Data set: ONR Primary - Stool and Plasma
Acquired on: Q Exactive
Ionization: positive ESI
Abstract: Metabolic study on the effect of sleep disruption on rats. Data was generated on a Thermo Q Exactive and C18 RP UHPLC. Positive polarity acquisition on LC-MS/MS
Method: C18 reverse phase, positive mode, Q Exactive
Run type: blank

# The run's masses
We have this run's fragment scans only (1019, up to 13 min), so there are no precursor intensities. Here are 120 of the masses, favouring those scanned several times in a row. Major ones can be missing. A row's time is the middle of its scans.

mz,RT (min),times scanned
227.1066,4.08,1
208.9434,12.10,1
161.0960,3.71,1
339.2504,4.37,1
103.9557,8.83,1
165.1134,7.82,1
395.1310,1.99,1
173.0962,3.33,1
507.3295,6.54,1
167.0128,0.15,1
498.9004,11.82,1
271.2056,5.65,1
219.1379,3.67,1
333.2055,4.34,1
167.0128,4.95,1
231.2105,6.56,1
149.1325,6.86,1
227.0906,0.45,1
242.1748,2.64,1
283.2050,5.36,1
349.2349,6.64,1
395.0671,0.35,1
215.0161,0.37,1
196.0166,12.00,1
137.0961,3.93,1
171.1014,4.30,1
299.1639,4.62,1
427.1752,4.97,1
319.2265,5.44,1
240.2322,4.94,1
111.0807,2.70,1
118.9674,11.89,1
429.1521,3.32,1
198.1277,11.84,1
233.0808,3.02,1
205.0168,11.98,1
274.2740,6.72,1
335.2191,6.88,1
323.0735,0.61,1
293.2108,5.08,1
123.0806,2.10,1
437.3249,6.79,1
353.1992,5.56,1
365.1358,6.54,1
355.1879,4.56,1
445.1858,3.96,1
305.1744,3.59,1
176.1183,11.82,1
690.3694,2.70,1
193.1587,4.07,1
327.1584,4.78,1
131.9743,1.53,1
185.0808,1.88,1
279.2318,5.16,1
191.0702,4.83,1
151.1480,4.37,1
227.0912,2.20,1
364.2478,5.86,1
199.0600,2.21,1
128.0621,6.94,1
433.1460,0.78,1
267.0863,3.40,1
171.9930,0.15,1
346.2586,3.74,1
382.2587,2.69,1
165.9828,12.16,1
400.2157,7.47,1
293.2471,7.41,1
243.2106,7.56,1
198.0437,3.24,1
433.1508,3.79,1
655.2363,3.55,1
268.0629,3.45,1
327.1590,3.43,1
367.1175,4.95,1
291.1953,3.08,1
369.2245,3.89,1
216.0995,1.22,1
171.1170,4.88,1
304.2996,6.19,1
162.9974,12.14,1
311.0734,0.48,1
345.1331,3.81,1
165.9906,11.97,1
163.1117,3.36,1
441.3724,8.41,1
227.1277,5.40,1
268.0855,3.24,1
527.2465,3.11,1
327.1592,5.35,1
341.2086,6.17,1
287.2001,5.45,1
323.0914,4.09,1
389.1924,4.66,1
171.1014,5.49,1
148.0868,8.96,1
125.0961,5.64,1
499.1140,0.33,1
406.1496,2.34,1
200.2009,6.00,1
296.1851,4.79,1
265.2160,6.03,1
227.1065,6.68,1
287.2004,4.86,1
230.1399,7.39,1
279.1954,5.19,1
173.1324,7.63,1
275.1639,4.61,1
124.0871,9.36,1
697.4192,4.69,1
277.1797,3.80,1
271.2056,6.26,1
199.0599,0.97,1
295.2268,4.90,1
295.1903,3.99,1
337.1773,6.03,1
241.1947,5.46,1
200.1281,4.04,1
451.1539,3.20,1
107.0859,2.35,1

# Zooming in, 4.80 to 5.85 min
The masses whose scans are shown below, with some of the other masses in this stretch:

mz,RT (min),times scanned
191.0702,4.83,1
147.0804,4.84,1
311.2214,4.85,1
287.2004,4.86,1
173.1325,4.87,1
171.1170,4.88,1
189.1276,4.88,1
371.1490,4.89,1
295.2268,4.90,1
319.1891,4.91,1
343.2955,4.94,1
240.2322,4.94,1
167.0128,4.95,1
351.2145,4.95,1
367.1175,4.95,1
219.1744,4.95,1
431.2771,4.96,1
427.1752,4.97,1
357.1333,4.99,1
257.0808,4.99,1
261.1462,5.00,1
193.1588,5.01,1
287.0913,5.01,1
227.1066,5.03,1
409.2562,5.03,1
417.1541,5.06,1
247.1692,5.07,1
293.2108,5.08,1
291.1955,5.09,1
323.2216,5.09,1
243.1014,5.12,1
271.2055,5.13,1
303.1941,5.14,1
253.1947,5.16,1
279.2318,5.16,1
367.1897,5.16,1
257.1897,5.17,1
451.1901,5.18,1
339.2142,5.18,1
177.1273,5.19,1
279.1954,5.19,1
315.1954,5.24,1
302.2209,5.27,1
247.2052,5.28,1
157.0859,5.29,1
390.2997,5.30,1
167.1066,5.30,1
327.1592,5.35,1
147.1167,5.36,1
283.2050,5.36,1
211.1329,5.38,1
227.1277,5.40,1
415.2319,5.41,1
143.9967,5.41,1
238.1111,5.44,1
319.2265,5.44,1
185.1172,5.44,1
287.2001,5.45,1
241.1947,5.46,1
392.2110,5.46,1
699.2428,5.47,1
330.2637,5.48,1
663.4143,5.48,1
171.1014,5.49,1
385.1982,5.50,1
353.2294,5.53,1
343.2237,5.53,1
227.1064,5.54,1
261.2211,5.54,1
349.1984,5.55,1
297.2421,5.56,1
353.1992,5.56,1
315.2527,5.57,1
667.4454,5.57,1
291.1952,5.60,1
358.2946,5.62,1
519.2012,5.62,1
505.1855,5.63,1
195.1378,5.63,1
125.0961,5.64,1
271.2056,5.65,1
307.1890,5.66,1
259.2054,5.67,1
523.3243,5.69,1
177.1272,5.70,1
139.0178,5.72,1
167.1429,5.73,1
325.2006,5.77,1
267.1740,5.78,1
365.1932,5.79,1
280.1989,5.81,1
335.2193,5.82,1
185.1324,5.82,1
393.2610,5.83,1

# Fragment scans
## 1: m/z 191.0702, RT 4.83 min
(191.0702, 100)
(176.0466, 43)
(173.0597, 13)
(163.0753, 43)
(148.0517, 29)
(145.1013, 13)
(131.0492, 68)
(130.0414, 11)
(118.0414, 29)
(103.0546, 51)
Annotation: Composition C11H11O3+; not identified further. Estimated probability 1.00.
Fragment ions: 103.0546 = C8H7+ (loss of C3H4O3); 118.0414 = C8H6O+•; 130.0414 = C9H6O+•; 131.0492 = C9H7O+ (loss of C2H4O2); 148.0517 = C9H8O2+•; 163.0753 = C10H11O2+ (loss of CO); 173.0597 = C11H9O2+ (loss of H2O); 176.0466 = C10H8O3+•; 191.0702 = C11H11O3+ (precursor)

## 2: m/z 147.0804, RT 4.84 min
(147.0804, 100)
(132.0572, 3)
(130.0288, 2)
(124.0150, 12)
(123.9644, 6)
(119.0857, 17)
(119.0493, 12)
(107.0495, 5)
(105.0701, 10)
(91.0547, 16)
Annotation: Composition C10H11O+; not identified further. Estimated probability 1.00.
Fragment ions: 91.0547 = C7H7+ (loss of C3H4O); 105.0701 = C8H9+ (loss of C2H2O); 107.0495 = C7H7O+ (loss of C3H4); 119.0493 = C8H7O+ (loss of C2H4); 119.0857 = C9H11+ (loss of CO); 132.0572 = C9H8O+•; 147.0804 = C10H11O+ (precursor)

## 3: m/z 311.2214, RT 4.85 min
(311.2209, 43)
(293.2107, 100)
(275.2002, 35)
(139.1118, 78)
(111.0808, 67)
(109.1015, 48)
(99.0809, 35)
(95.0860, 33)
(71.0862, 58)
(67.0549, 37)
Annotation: Composition C18H31O4+; not identified further. Estimated probability 1.00.
Fragment ions: 67.0549 = C5H7+; 71.0862 = C5H11+; 95.0860 = C7H11+; 99.0809 = C6H11O+; 109.1015 = C8H13+; 111.0808 = C7H11O+; 139.1118 = C9H15O+; 275.2002 = C18H27O2+ (loss of 2 H2O); 311.2209 = C18H31O4+ (precursor)

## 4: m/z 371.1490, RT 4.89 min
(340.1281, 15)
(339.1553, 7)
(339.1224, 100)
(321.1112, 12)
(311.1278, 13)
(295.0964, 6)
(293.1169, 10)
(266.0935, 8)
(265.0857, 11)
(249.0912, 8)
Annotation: Likely formula C21H22O6 ([M+H]+, ion C21H23O6+). Estimated probability 0.77.
Fragment ions: 249.0912 = C17H13O2+; 265.0857 = C17H13O3+; 293.1169 = C19H17O3+ (loss of C2H6O3); 295.0964 = C18H15O4+ (loss of C3H8O2); 311.1278 = C19H19O4+ (loss of C2H4O2); 339.1224 = C20H19O5+ (loss of CH4O)

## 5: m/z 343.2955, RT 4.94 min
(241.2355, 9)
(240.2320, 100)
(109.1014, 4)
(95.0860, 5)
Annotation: Composition C19H39N2O3+; not identified further. Estimated probability 1.00. Likely class: Carboxylic acids and derivatives.
Fragment ions: 95.0860 = C7H11+; 109.1014 = C8H13+; 240.2320 = C15H30NO+

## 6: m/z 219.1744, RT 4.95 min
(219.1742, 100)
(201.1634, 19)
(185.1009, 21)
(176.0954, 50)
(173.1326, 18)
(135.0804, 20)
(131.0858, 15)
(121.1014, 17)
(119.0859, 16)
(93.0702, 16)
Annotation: Composition C15H23O+; not identified further. Estimated probability 1.00.
Fragment ions: 93.0702 = C7H9+; 119.0859 = C9H11+; 121.1014 = C9H13+ (loss of C6H10O); 131.0858 = C10H11+ (loss of C5H12O); 135.0804 = C9H11O+ (loss of C6H12); 173.1326 = C13H17+ (loss of C2H6O); 201.1634 = C15H21+ (loss of H2O); 219.1742 = C15H23O+ (precursor)

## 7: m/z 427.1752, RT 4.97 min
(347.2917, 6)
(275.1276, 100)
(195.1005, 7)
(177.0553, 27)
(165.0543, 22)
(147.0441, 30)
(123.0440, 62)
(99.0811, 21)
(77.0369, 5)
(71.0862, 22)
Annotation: Tentative composition C24H27O7+. Estimated probability 0.60.
Fragment ions: 71.0862 = C5H11+; 99.0811 = C6H11O+; 123.0440 = C7H7O2+; 147.0441 = C9H7O2+; 165.0543 = C9H9O3+; 177.0553 = C10H9O3+; 275.1276 = C16H19O4+

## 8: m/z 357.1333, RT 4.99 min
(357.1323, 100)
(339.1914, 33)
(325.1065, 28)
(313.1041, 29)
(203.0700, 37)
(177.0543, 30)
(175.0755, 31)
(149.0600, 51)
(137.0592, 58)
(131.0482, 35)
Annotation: Tentative composition C20H21O6+. Estimated probability 0.80.
Fragment ions: 137.0592 = C8H9O2+; 149.0600 = C9H9O2+; 175.0755 = C11H11O2+; 177.0543 = C10H9O3+; 203.0700 = C12H11O3+; 357.1323 = C20H21O6+ (precursor)

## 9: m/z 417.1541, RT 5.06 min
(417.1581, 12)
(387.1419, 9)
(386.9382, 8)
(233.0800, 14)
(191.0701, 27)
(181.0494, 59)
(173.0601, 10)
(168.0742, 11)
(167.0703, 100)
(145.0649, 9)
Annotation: Tentatively Ciwujiatone, COc1cc(C(=O)C2COC(c3cc(OC)c(O)c(OC)c3)C2CO)cc(OC)c1O (C22H26O9, [M+H-H2O]+). Estimated probability 0.58. Likely class: Furanoid lignans.
Structure candidates for C22H26O9 [M+H-H2O]+, most likely first: 0.58 Ciwujiatone, COc1cc(C(=O)C2COC(c3cc(OC)c(O)c(OC)c3)C2CO)cc(OC)c1O; 0.03 COc1cc(C2OCC3C2COC3(O)c2cc(OC)c(O)c(OC)c2)cc(OC)c1O (in silico); 0.39 something else
Fragment ions: 145.0649 = C10H9O+; 167.0703 = C9H11O3+; 173.0601 = C11H9O2+; 181.0494 = C9H9O4+; 191.0701 = C11H11O3+; 417.1581 = C22H25O8+ (precursor)

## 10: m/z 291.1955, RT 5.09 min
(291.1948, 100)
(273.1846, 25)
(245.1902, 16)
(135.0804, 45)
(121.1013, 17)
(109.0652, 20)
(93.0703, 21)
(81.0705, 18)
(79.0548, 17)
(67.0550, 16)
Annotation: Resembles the [M+H-H2O]+ spectrum of FA 18:4;O (m/z 275.2006); the precursor differs by +O. Ion formula C18H27O3+. The formula is firmer than the structure.
Fragment ions: 67.0550 = C5H7+; 79.0548 = C6H7+; 81.0705 = C6H9+; 93.0703 = C7H9+; 109.0652 = C7H9O+; 121.1013 = C9H13+; 135.0804 = C9H11O+; 245.1902 = C17H25O+ (loss of CH2O2); 273.1846 = C18H25O2+ (loss of H2O); 291.1948 = C18H27O3+ (precursor)

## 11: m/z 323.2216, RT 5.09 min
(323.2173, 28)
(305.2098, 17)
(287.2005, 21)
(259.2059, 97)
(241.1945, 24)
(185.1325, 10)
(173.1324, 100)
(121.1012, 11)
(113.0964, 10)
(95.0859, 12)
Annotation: Composition C19H31O4+; not identified further. Estimated probability 0.99.
Fragment ions: 95.0859 = C7H11+; 113.0964 = C7H13O+; 121.1012 = C9H13+; 173.1324 = C13H17+; 259.2059 = C18H27O+ (loss of CH2O2 + H2O); 287.2005 = C19H27O2+ (loss of 2 H2O)

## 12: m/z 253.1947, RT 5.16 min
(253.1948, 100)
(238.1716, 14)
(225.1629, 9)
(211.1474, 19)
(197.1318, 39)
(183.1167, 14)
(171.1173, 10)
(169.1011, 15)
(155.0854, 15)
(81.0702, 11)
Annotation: Composition C19H25+; not identified further. Estimated probability 1.00.
Fragment ions: 81.0702 = C6H9+; 155.0854 = C12H11+ (loss of C7H14); 169.1011 = C13H13+ (loss of C6H12); 171.1173 = C13H15+ (loss of C6H10); 183.1167 = C14H15+ (loss of C5H10); 238.1716 = C18H22+•; 253.1948 = C19H25+ (precursor)

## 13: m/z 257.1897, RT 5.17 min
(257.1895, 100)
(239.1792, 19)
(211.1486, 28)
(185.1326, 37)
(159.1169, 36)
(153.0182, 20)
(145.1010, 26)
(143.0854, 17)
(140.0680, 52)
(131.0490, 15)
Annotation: Composition C18H25O+; not identified further. Estimated probability 1.00.
Fragment ions: 131.0490 = C9H7O+; 143.0854 = C11H11+; 145.1010 = C11H13+; 159.1169 = C12H15+ (loss of C6H10O); 185.1326 = C14H17+ (loss of C4H8O); 211.1486 = C16H19+ (loss of C2H6O); 239.1792 = C18H23+ (loss of H2O); 257.1895 = C18H25O+ (precursor)

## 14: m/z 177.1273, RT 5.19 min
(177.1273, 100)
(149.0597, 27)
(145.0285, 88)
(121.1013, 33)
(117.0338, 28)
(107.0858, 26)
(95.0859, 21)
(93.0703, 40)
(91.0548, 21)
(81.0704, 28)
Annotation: Composition C12H17O+; not identified further. Estimated probability 1.00.
Fragment ions: 81.0704 = C6H9+ (loss of C6H8O); 91.0548 = C7H7+ (loss of C5H10O); 93.0703 = C7H9+ (loss of C5H8O); 95.0859 = C7H11+ (loss of C5H6O); 107.0858 = C8H11+ (loss of C4H6O); 121.1013 = C9H13+ (loss of C3H4O); 177.1273 = C12H17O+ (precursor)

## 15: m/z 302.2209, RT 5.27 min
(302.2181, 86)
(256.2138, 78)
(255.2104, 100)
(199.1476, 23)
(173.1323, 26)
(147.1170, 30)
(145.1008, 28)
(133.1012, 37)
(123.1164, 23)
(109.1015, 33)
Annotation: Fragments with one fitting formula: 173.1323 C13H17+, 147.1170 C11H15+, 133.1012 C10H13+, 109.1015 C8H13+. Formula: undetermined. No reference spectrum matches.

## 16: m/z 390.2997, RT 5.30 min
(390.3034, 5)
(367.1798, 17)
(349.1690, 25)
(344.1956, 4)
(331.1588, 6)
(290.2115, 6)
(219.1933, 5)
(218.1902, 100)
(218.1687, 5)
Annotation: Tentative composition C24H40NO3+. Estimated probability 0.65.
Fragment ions: 218.1902 = C15H24N+; 290.2115 = C18H28NO2+; 390.3034 = C24H40NO3+ (precursor)

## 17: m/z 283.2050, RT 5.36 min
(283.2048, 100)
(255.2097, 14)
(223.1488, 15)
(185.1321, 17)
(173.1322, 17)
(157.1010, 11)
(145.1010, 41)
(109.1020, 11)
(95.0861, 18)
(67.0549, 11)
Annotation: Tentative composition C20H27O+. Estimated probability 0.84.
Fragment ions: 67.0549 = C5H7+; 95.0861 = C7H11+; 109.1020 = C8H13+; 145.1010 = C11H13+; 157.1010 = C12H13+; 173.1322 = C13H17+; 185.1321 = C14H17+ (loss of C6H10O); 223.1488 = C17H19+ (loss of C3H8O); 283.2048 = C20H27O+ (precursor)

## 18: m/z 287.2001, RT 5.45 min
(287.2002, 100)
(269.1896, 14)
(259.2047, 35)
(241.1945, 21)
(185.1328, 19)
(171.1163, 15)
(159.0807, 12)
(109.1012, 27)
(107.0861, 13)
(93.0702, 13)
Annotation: Composition C19H27O2+; not identified further. Estimated probability 0.98.
Structure candidates for C19H26O2 [M+H]+, most likely first: 0.06 CC(C=CC1=CCCCC1(C)C)=CC=CC(C)=CC(=O)O; 0.05 CC(C=CC1=C(C)CCCC1C)=CC=CC(C)=CC(=O)O; 0.89 something else
Fragment ions: 93.0702 = C7H9+; 107.0861 = C8H11+; 109.1012 = C8H13+; 159.0807 = C11H11O+; 171.1163 = C13H15+; 185.1328 = C14H17+; 269.1896 = C19H25O+ (loss of H2O); 287.2002 = C19H27O2+ (precursor)

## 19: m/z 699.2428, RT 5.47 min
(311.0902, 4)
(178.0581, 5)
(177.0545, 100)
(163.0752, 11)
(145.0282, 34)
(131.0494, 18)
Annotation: Tentative composition C39H39O12+. Estimated probability 0.66.
Fragment ions: 131.0494 = C9H7O+; 145.0282 = C9H5O2+; 163.0752 = C10H11O2+; 177.0545 = C10H9O3+

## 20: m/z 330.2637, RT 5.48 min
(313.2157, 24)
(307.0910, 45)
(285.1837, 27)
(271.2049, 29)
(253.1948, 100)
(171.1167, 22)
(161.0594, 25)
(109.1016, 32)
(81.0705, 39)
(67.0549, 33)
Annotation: Composition C18H36NO4+; not identified further. Estimated probability 0.97.
Fragment ions: 67.0549 = C5H7+; 81.0705 = C6H9+; 109.1016 = C8H13+; 171.1167 = C13H15+

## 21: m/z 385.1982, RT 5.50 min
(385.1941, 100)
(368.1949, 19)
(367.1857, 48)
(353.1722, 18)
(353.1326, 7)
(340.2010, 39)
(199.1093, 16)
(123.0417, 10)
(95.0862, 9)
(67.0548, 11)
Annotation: Mass differences fit CH4O to 353.1722. Fragments with one fitting formula: 95.0862 C7H11+, 67.0548 C5H7+. Formula: undetermined. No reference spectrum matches.

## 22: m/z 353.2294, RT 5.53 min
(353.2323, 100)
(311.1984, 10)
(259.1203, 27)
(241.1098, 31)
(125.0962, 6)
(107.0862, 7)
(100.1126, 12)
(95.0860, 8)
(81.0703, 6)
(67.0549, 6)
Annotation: Tentative composition C18H34NaO5+. This ion alone may not settle the call.

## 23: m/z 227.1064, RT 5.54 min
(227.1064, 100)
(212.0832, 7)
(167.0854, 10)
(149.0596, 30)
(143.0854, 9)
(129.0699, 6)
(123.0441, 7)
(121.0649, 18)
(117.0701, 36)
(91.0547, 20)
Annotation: Tentatively Pinosylvin methyl ether, COc1cc(O)cc(C=Cc2ccccc2)c1 (C15H14O2, [M+H]+). Estimated probability 0.65.
Structure candidates for C15H14O2 [M+H]+, most likely first: 0.65 Pinosylvin methyl ether, COc1cc(O)cc(C=Cc2ccccc2)c1; 0.04 C=C1C(OC)=CC(=O)C1C=Cc1ccccc1; 0.03 5-methoxy-2-[(E)-2-phenylethenyl]phenol, COc1ccc(C=Cc2ccccc2)c(O)c1; 0.28 something else
Fragment ions: 91.0547 = C7H7+; 117.0701 = C9H9+; 121.0649 = C8H9O+; 123.0441 = C7H7O2+; 129.0699 = C10H9+ (loss of C5H6O2); 143.0854 = C11H11+ (loss of C4H4O2); 149.0596 = C9H9O2+ (loss of C6H6); 167.0854 = C13H11+ (loss of C2H4O2); 212.0832 = C14H12O2+•; 227.1064 = C15H15O2+ (precursor)

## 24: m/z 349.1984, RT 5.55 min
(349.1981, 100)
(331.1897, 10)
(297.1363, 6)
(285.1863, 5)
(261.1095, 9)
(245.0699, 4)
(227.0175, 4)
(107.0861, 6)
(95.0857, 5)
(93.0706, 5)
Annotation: Tentative composition C18H30NaO5+. Estimated probability 0.75.
Fragment ions: 93.0706 = C7H9+; 95.0857 = C7H11+; 107.0861 = C8H11+; 261.1095 = C13H18NaO4+ (loss of C5H12O); 331.1897 = C18H28NaO4+ (loss of H2O); 349.1981 = C18H30NaO5+ (precursor)

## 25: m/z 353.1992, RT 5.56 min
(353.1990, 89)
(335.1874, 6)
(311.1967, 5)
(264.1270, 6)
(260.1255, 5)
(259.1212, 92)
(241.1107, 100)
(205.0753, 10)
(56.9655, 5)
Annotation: Tentative formulas, best first: C19H30ClN2O2+ 0.16. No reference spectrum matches.

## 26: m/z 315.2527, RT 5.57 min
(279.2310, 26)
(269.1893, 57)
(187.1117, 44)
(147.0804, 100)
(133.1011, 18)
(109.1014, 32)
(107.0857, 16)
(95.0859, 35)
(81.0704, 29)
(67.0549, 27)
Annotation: Likely formula C18H34O4 ([M+H]+, ion C18H35O4+). Estimated probability 0.82.
Fragment ions: 67.0549 = C5H7+; 81.0704 = C6H9+; 95.0859 = C7H11+; 107.0857 = C8H11+; 109.1014 = C8H13+; 133.1011 = C10H13+; 147.0804 = C10H11O+

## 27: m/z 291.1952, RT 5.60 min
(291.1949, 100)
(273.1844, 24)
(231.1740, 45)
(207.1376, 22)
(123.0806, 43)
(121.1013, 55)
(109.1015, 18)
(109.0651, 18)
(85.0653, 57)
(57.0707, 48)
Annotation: Likely formula C18H26O3 ([M+H]+, ion C18H27O3+). Estimated probability 0.88.
Structure candidates for C18H26O3 [M+H]+, most likely first: 0.28 COC(=O)C1(C)CCCC2(C)C3CCC(=O)C=C3CCC12; 0.06 COC(=O)C1(C)CCCC2(C)C3=CC(=O)CCC3CCC12; 0.05 C=C1CCC2C(C(=O)OC)CCCC2(C)C1C=CC(C)=O; 0.61 something else
Fragment ions: 57.0707 = C4H9+; 85.0653 = C5H9O+; 109.0651 = C7H9O+; 109.1015 = C8H13+; 121.1013 = C9H13+; 123.0806 = C8H11O+; 207.1376 = C13H19O2+ (loss of C5H8O); 231.1740 = C16H23O+ (loss of C2H4O2); 291.1949 = C18H27O3+ (precursor)

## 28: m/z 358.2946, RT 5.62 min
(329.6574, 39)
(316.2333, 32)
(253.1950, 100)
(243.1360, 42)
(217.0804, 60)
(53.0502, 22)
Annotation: Tentative composition C20H40NO4+. A better scan would help confirm this.

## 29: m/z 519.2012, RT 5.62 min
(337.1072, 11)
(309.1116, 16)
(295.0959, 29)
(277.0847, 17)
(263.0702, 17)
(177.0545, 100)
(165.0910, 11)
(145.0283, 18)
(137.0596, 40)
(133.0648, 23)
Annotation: Tentative composition C30H31O8+. Estimated probability 0.60.
Fragment ions: 133.0648 = C9H9O+; 137.0596 = C8H9O2+; 145.0283 = C9H5O2+; 165.0910 = C10H13O2+; 177.0545 = C10H9O3+; 263.0702 = C17H11O3+; 337.1072 = C20H17O5+

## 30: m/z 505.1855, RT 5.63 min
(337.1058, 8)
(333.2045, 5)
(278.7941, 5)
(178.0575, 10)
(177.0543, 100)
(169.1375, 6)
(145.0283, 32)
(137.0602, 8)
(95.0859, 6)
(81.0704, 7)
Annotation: Fragments with one fitting formula: 137.0602 C8H9O2+, 95.0859 C7H11+, 81.0704 C6H9+. Formula: undetermined. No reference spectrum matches.

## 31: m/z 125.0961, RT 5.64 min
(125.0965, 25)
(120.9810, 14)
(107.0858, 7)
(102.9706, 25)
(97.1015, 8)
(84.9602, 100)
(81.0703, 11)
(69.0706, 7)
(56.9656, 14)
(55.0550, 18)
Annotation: Likely formula C8H12O ([M+H]+, ion C8H13O+). Much of the strong signal is not assigned to this ion.

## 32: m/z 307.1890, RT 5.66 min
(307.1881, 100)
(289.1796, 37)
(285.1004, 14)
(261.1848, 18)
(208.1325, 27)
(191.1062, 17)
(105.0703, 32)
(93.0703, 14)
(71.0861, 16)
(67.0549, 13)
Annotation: Mass differences fit H2O to 289.1796, CH2O2 to 261.1848. Fragments with one fitting formula: 105.0703 C8H9+, 93.0703 C7H9+, 71.0861 C5H11+, 67.0549 C5H7+. Formula: undetermined. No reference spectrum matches.

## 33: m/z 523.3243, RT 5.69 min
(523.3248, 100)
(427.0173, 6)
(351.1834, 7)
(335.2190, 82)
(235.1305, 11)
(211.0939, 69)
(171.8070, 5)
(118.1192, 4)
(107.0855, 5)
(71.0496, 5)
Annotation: Likely formula C27H48O8 ([M+Na]+, ion C27H48NaO8+). Estimated probability 0.72.
Fragment ions: 71.0496 = C4H7O+; 107.0855 = C8H11+; 211.0939 = C9H16NaO4+; 235.1305 = C12H20NaO3+; 335.2190 = C18H32NaO4+; 523.3248 = C27H48NaO8+ (precursor)

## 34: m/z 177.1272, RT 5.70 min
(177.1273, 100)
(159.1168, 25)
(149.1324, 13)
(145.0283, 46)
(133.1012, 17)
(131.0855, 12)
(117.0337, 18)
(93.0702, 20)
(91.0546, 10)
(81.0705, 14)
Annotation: Composition C12H17O+; not identified further. Estimated probability 1.00.
Fragment ions: 81.0705 = C6H9+ (loss of C6H8O); 91.0546 = C7H7+ (loss of C5H10O); 93.0702 = C7H9+ (loss of C5H8O); 131.0855 = C10H11+ (loss of C2H6O); 133.1012 = C10H13+ (loss of C2H4O); 149.1324 = C11H17+ (loss of CO); 159.1168 = C12H15+ (loss of H2O); 177.1273 = C12H17O+ (precursor)

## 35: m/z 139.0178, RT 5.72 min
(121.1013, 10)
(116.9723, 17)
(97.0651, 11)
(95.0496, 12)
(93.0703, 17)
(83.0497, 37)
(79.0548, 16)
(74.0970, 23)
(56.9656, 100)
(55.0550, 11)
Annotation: Reads as inorganic or metal-containing ion. A better scan would help confirm this. Estimated probability 0.78.

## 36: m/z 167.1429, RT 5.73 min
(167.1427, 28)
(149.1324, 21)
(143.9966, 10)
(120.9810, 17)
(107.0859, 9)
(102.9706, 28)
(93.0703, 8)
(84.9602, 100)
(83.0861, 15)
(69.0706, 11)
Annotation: Composition C11H19O+; not identified further. Much of the strong signal is not assigned to this ion.

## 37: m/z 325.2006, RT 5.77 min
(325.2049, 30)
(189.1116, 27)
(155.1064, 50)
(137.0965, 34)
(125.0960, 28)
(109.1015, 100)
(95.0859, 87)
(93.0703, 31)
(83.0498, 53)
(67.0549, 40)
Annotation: Tentative composition C18H29O5+. Estimated probability 0.85.
Fragment ions: 67.0549 = C5H7+; 83.0498 = C5H7O+; 93.0703 = C7H9+; 95.0859 = C7H11+; 109.1015 = C8H13+; 125.0960 = C8H13O+; 137.0965 = C9H13O+; 155.1064 = C9H15O2+; 189.1116 = C9H17O4+; 325.2049 = C18H29O5+ (precursor)

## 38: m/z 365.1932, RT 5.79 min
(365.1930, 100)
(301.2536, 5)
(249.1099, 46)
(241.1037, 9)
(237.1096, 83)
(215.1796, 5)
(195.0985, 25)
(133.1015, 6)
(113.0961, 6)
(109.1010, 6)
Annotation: Fragments with one fitting formula: 133.1015 C10H13+, 113.0961 C7H13O+, 109.1010 C8H13+. Formula: undetermined. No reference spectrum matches.

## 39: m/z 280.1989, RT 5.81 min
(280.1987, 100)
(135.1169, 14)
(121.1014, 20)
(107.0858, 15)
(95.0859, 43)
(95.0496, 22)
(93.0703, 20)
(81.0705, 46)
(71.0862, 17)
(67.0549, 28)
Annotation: Fragments with one fitting formula: 95.0859 C7H11+, 81.0705 C6H9+, 71.0862 C5H11+. Formula: undetermined. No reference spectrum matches.

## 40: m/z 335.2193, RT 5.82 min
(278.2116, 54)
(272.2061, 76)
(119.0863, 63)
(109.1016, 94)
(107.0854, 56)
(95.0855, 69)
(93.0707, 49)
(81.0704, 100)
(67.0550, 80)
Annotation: Likely formula C18H32O4 ([M+Na]+, ion C18H32NaO4+). A better scan would help confirm this. Estimated probability 0.89.
Fragment ions: 67.0550 = C5H7+; 81.0704 = C6H9+; 93.0707 = C7H9+; 95.0855 = C7H11+; 107.0854 = C8H11+; 109.1016 = C8H13+; 119.0863 = C9H11+

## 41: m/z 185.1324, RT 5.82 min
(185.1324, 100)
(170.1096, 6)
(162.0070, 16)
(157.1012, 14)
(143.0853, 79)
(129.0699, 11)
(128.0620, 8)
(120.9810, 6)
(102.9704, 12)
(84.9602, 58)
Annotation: Tentative composition C14H17+. Estimated probability 0.85.
Fragment ions: 128.0620 = C10H8+•; 129.0699 = C10H9+ (loss of C4H8); 143.0853 = C11H11+ (loss of C3H6); 157.1012 = C12H13+ (loss of C2H4); 185.1324 = C14H17+ (precursor)

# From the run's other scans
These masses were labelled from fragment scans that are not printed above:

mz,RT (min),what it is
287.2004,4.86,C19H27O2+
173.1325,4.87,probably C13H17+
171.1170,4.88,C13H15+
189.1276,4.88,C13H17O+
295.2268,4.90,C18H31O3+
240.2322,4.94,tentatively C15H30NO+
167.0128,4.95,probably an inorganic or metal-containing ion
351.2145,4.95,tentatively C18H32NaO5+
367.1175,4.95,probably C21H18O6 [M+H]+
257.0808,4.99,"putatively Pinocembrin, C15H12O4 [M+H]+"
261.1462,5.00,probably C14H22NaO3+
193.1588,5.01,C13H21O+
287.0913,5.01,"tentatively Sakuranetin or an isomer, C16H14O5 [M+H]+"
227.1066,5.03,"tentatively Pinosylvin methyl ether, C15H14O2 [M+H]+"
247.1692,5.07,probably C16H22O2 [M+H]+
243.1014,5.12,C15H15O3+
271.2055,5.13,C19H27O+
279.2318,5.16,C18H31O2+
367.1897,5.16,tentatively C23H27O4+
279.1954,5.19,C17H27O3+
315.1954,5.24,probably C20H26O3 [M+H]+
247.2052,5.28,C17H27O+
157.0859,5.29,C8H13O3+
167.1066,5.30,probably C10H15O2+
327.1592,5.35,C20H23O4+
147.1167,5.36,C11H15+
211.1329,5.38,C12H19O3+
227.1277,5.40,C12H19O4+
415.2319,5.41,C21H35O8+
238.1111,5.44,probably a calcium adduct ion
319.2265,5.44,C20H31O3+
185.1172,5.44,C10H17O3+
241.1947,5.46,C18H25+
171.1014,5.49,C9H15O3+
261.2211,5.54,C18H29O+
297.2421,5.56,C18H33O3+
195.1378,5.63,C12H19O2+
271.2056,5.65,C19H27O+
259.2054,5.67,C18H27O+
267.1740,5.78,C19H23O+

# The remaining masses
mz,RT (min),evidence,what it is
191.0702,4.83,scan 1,C11H11O3+
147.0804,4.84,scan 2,C10H11O+
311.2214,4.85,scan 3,C18H31O4+
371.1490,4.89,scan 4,probably C21H22O6 [M+H]+
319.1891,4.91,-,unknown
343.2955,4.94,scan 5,C19H39N2O3+
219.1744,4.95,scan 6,C15H23O+
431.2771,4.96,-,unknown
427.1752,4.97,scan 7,tentatively C24H27O7+
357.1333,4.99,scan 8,tentatively C20H21O6+
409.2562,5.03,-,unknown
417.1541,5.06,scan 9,"tentatively Ciwujiatone, C22H26O9 [M+H-H2O]+"
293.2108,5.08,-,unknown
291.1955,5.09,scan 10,C18H27O3+
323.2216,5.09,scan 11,C19H31O4+
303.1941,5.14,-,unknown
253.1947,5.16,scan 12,C19H25+
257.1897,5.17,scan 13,C18H25O+
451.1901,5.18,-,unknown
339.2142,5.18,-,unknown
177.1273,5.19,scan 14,C12H17O+
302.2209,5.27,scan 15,unknown
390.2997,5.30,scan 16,tentatively C24H40NO3+
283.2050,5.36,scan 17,tentatively C20H27O+
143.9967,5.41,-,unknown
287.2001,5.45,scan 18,C19H27O2+
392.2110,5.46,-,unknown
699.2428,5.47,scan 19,tentatively C39H39O12+
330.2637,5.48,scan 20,C18H36NO4+
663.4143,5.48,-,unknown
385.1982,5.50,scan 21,unknown
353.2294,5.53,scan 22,tentatively C18H34NaO5+
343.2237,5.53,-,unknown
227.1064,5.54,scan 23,"tentatively Pinosylvin methyl ether, C15H14O2 [M+H]+"
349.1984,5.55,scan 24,tentatively C18H30NaO5+
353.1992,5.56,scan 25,unknown
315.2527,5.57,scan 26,probably C18H34O4 [M+H]+
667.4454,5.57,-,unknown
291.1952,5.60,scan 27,probably C18H26O3 [M+H]+
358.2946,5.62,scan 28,tentatively C20H40NO4+
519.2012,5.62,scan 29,tentatively C30H31O8+
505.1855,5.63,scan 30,unknown
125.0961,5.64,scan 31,probably C8H12O [M+H]+ (the spectrum may be mixed)
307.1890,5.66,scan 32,unknown
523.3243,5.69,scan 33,probably C27H48O8 [M+Na]+
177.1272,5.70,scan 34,C12H17O+
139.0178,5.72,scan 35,probably an inorganic or metal-containing ion
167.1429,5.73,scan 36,probably C11H19O+ (the spectrum may be mixed)
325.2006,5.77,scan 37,tentatively C18H29O5+
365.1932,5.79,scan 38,unknown
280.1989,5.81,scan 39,unknown
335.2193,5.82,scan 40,probably C18H32O4 [M+Na]+
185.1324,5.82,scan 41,tentatively C14H17+
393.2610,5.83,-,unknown